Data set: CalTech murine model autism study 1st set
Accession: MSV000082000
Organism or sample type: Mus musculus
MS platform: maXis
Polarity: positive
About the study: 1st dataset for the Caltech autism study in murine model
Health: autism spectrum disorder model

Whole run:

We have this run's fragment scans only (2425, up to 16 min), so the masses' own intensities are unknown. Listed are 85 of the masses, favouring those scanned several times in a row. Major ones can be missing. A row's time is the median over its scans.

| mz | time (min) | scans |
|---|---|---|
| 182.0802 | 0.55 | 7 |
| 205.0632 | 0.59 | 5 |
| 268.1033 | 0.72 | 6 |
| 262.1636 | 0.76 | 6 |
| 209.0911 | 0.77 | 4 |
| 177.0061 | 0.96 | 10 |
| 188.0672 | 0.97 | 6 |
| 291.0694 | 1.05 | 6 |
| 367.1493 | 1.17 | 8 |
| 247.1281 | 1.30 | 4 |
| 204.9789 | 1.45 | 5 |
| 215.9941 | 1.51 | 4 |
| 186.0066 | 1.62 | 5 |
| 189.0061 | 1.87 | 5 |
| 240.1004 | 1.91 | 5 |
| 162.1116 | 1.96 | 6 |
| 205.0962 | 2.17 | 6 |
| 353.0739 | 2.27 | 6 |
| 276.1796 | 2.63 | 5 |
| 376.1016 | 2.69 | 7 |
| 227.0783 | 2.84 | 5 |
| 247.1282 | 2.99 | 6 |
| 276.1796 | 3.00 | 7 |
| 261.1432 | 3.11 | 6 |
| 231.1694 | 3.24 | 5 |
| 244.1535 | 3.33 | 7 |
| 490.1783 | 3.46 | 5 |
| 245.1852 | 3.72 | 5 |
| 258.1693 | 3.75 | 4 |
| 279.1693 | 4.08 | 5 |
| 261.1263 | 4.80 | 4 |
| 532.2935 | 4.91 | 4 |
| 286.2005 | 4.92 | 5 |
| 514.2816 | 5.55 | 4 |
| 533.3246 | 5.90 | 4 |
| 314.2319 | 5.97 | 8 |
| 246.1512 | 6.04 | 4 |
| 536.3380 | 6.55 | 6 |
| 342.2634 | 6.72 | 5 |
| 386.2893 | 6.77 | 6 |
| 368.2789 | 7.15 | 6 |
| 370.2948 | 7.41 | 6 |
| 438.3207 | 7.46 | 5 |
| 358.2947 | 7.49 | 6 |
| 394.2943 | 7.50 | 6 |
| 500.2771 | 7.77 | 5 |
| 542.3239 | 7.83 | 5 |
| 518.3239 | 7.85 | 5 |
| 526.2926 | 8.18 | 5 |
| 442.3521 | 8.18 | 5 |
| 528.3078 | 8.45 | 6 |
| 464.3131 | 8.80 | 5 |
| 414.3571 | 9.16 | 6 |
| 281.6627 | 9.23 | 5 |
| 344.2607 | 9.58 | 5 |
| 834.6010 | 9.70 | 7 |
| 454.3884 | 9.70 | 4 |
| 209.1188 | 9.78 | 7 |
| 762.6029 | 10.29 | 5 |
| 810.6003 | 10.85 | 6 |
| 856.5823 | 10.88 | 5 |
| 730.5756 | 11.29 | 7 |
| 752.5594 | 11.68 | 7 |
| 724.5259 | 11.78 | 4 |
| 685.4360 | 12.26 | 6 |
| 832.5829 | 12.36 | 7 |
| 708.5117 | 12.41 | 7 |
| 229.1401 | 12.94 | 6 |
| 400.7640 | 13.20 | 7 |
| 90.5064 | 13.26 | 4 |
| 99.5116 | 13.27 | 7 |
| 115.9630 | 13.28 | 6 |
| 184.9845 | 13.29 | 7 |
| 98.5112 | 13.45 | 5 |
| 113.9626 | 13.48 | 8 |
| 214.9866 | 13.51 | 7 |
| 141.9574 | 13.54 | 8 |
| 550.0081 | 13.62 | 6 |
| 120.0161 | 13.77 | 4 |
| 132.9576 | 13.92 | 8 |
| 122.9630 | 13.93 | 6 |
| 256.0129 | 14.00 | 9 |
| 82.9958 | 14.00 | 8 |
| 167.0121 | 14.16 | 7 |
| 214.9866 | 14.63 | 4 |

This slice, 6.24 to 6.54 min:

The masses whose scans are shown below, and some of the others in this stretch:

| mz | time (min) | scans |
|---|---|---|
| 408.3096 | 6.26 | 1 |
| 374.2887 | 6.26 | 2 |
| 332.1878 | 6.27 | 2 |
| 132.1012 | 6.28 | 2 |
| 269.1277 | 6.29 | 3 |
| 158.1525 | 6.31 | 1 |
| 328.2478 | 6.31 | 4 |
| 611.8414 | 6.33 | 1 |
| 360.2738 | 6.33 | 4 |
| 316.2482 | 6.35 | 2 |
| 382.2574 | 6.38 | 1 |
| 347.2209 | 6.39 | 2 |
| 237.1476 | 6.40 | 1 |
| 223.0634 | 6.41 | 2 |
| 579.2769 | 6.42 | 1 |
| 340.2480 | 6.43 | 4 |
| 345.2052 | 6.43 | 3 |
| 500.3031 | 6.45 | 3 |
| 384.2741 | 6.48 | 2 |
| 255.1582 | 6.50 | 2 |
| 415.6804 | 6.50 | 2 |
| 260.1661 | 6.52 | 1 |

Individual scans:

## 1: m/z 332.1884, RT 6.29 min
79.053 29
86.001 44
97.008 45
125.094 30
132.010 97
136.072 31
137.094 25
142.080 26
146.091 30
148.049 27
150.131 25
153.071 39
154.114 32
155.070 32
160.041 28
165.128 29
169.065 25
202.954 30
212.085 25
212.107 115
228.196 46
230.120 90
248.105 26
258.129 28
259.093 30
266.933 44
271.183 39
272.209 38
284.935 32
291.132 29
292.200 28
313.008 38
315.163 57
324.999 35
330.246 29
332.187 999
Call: By mass alone: 165.128 C11H17O+.

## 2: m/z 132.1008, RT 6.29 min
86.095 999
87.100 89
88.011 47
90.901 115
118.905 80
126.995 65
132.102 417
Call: Likely formula C6H13NO2 ([M+H]+, ion C6H14NO2+). Class: Carboxylic acids and derivatives.
Fragment ions: m/z 132.102 C6H14NO2+ (precursor); m/z 86.095 C5H12N+ (loss of CH2O2)
Candidates for C6H13NO2 [M+H]+, with the chance of each: Leucine, CC(C)CC(N)C(=O)O (0.32); Isoleucine, CCC(C)C(N)C(=O)O (0.07); something else (0.61)

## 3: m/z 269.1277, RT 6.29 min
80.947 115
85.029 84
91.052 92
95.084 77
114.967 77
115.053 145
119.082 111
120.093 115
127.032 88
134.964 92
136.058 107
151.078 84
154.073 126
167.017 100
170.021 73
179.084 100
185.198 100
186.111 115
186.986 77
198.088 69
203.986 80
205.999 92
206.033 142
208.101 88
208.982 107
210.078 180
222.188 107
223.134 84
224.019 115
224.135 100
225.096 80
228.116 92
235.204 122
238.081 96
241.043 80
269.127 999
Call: Composition C16H17N2O2+; not identified further. This scan alone may not settle the call.

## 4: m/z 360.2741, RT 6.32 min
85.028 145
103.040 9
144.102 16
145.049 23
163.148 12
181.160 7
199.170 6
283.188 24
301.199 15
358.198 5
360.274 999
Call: Fragments are those of a acylcarnitine. Mass fits CAR 12:0;O, C19H37NO5, as [M+H]+.
Fragment ions: m/z 360.274 C19H38NO5+ (precursor); m/z 301.199 C16H29O5+ (loss of C3H9N); m/z 283.188 C16H27O4+; m/z 163.148 C12H19+; m/z 145.049 C6H9O4+; m/z 144.102 C7H14NO2+; m/z 103.040 C4H7O3+; m/z 85.028 C4H5O2+

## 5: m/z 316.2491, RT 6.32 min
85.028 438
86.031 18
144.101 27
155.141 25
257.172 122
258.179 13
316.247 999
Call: Lipid: CAR 10:0 (C17H33NO4, [M+H]+).
Fragment ions: m/z 316.247 C17H34NO4+ (precursor); m/z 257.172 C14H25O4+ (loss of C3H9N); m/z 155.141 C10H19O+; m/z 144.101 C7H14NO2+; m/z 85.028 C4H5O2+

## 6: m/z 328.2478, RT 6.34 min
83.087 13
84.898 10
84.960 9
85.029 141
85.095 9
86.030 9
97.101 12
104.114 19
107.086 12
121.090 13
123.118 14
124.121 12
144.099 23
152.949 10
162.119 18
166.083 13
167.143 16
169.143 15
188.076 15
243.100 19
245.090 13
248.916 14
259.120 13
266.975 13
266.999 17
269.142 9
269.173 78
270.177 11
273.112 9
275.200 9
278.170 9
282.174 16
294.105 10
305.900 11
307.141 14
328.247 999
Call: Best ion formula, uncertain: C18H34NO4+.
Fragment ions: m/z 328.247 C18H34NO4+ (precursor); m/z 275.200 C18H27O2+ (loss of 2 H2O + NH3); m/z 269.173 C15H25O4+ (loss of C3H9N); m/z 167.143 C11H19O+; m/z 107.086 C8H11+; m/z 97.101 C7H13+; m/z 85.029 C4H5O2+

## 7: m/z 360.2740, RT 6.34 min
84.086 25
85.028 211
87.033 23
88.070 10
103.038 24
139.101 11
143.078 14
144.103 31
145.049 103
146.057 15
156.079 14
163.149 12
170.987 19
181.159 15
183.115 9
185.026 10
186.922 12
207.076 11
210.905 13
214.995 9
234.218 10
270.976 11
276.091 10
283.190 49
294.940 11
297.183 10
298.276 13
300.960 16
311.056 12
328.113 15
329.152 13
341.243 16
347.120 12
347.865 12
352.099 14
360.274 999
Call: CAR 12:0;O, C19H37NO5, [M+H]+; acylcarnitine by its class-specific fragments.
Fragment ions: m/z 360.274 C19H38NO5+ (precursor); m/z 283.190 C16H27O4+; m/z 234.218 C16H28N+; m/z 183.115 C14H15+; m/z 181.159 C12H21O+; m/z 163.149 C12H19+; m/z 156.079 C11H10N+; m/z 145.049 C6H9O4+; m/z 103.038 C4H7O3+; m/z 85.028 C4H5O2+

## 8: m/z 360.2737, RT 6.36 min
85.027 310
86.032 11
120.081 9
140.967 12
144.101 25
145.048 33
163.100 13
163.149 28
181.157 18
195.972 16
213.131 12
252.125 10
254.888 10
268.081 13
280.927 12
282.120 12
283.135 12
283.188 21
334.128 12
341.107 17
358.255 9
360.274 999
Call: [M+H]+ of CAR 12:0;O, C19H37NO5 (rule-based lipid annotation).
Fragment ions: m/z 360.274 C19H38NO5+ (precursor); m/z 283.188 C16H27O4+; m/z 181.157 C12H21O+; m/z 145.048 C6H9O4+; m/z 144.101 C7H14NO2+; m/z 85.027 C4H5O2+

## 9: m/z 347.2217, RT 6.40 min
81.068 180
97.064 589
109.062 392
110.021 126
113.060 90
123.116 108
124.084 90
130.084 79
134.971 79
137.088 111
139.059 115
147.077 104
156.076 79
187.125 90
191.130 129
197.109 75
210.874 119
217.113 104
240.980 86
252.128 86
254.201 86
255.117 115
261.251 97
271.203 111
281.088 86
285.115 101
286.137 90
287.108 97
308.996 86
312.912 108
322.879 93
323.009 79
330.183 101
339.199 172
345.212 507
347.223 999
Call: Best ion formula, uncertain: C21H31O4+. Some main peaks are unassigned, so the spectrum may be mixed.

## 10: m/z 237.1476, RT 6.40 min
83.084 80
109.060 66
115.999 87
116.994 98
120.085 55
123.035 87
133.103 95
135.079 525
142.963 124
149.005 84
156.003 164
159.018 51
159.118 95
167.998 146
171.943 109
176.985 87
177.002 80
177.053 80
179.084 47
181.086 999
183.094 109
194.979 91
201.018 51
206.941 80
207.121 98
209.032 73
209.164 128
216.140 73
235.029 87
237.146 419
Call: Best ion formula, uncertain: C14H21O3+.
Fragment ions: m/z 237.146 C14H21O3+ (precursor); m/z 181.086 C10H13O3+ (loss of C4H8); m/z 135.079 C9H11O+

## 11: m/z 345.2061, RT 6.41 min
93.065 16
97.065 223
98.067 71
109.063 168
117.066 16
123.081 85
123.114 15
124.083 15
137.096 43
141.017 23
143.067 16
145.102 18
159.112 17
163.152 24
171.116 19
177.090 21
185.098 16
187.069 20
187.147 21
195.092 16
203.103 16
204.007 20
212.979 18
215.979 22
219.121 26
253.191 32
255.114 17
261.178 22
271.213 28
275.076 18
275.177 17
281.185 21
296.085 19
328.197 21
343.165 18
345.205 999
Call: Likely formula C21H28O4 ([M+H]+, ion C21H29O4+).
Fragment ions: m/z 345.205 C21H29O4+ (precursor); m/z 187.147 C14H19+; m/z 177.090 C11H13O2+; m/z 171.116 C13H15+; m/z 145.102 C11H13+; m/z 141.017 C6H5O4+; m/z 137.096 C9H13O+; m/z 123.081 C8H11O+; m/z 109.063 C7H9O+; m/z 97.065 C6H9O+
Candidates for C21H28O4 [M+H]+, with the chance of each: CC12CCC(=O)C=C1CCC1C2CCC2(C)C1CC1OCC(=O)C12O (0.05); CC(=O)OC1C(=O)CC2C3CCC4=CC(=O)CCC4(C)C3CCC12C (0.05); CC(=O)OC1CCC2C3CCC4=CC(=O)CCC4(C)C3CCC12C=O (0.05); CC(=O)C1(O)CC(=O)C2C3CCC4=CC(=O)CCC4(C)C3CCC21C (0.04); CC12CCC(=O)C=C1CCC1C2CCC2(C)C(C(=O)C(=O)O)CCC12 (0.04); something else (0.77)

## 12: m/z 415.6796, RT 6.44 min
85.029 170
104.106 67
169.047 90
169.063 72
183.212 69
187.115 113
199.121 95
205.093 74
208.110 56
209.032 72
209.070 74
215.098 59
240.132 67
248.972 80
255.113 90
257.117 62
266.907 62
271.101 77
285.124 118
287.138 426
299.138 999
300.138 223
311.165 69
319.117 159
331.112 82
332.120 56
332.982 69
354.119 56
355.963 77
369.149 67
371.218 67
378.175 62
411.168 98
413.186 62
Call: By mass alone: 104.106 C5H14NO+, 85.029 C4H5O2+.

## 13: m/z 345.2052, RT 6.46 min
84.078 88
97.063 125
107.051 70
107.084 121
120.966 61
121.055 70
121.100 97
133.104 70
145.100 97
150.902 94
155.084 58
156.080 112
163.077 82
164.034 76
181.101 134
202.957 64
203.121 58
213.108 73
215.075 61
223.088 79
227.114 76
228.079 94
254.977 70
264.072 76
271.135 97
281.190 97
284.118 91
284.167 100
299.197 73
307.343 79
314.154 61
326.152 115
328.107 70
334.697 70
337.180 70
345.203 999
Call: Best ion formula, uncertain: C21H29O4+.

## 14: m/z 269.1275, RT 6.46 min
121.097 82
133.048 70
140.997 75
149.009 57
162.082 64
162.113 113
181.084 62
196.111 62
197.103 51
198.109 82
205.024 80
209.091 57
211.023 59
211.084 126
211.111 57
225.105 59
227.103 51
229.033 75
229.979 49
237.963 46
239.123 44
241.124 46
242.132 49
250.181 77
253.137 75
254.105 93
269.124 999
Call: Best ion formula, uncertain: C16H17N2O2+.

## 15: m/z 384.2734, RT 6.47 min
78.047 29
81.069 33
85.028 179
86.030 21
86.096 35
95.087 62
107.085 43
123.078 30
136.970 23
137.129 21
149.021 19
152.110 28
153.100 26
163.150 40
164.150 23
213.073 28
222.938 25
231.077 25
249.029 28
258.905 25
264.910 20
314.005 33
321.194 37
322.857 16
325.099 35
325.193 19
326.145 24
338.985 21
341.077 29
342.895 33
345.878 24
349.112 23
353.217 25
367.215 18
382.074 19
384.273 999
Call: Best ion formula, uncertain: C21H38NO5+.

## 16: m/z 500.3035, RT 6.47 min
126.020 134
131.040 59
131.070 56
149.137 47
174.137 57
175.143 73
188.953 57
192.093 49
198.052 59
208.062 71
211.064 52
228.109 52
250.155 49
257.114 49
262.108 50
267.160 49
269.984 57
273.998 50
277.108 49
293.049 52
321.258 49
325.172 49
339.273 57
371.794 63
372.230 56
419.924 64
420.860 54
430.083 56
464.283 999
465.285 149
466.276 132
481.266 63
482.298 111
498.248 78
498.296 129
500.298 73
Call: [M+H]+ of C26H45NO6S; probably Taurodeoxycholic acid, CC(CCC(=O)NCCS(=O)(=O)O)C1CCC2C3CCC4CC(O)CCC4(C)C3CC(O)C12C or a near isomer. Class: Steroids and steroid derivatives.
Fragment ions: m/z 464.283 C26H42NO4S+ (loss of 2 H2O); m/z 339.273 C21H39OS+; m/z 277.108 C12H21O5S+; m/z 257.114 C16H17O3+; m/z 211.064 C7H15O5S+; m/z 208.062 C7H14NO4S+; m/z 198.052 C12H8NO2+; m/z 131.070 C6H11O3+; m/z 126.020 C2H8NO3S+
Candidates for C26H45NO6S [M+H]+, with the chance of each: Taurodeoxycholic acid, CC(CCC(=O)NCCS(=O)(=O)O)C1CCC2C3CCC4CC(O)CCC4(C)C3CC(O)C12C (0.35); CC(CCC(=O)NCCS(=O)(=O)O)C1CCC2C3C(O)CC4C(O)CCCC4(C)C3CCC12C (0.07); CC(CCC(=O)NCCS(=O)(=O)O)C1CCC2C1C(C)CC1C2C(O)CC2CC(O)CCC21C (0.06); Taurochenodeoxycholic acid, CC(CCC(=O)NCCS(=O)(=O)O)C1CCC2C3C(O)CC4CC(O)CCC4(C)C3CCC12C (0.05); something else (0.47)

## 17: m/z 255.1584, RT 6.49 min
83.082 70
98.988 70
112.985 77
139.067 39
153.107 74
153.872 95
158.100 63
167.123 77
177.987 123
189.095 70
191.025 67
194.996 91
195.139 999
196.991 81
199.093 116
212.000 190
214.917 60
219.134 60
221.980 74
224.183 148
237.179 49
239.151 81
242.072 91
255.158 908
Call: Composition C12H24NaO4+; not identified further. This scan alone may not settle the call.

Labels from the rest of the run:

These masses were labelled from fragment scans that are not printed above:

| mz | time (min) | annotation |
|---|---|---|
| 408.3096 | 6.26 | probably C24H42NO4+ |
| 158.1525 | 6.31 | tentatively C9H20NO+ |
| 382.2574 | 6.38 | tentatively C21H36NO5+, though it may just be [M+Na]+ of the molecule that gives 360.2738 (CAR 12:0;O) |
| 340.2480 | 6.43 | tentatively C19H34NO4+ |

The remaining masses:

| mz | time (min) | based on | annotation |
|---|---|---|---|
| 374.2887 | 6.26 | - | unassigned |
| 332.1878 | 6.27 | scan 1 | unassigned |
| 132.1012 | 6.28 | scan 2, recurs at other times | probably C6H13NO2 [M+H]+ (perhaps background, or a peak's tail) |
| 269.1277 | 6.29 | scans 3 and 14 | probably C16H17N2O2+ |
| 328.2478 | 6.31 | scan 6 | tentatively C18H34NO4+ |
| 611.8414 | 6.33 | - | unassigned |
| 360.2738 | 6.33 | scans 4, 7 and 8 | CAR 12:0;O, C19H37NO5 [M+H]+ |
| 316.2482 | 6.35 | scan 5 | CAR 10:0, C17H33NO4 [M+H]+ |
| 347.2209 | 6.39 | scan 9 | tentatively C21H31O4+ (the spectrum may be mixed) |
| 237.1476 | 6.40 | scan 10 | tentatively C14H21O3+ |
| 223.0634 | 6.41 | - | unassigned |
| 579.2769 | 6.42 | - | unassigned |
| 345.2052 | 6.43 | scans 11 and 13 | probably C21H28O4 [M+H]+ |
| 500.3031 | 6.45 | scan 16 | likely Taurodeoxycholic acid or an isomer, C26H45NO6S [M+H]+ |
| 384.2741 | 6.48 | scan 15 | tentatively C21H38NO5+ |
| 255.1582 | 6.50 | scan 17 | probably C12H24NaO4+ |
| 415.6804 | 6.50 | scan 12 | unassigned |
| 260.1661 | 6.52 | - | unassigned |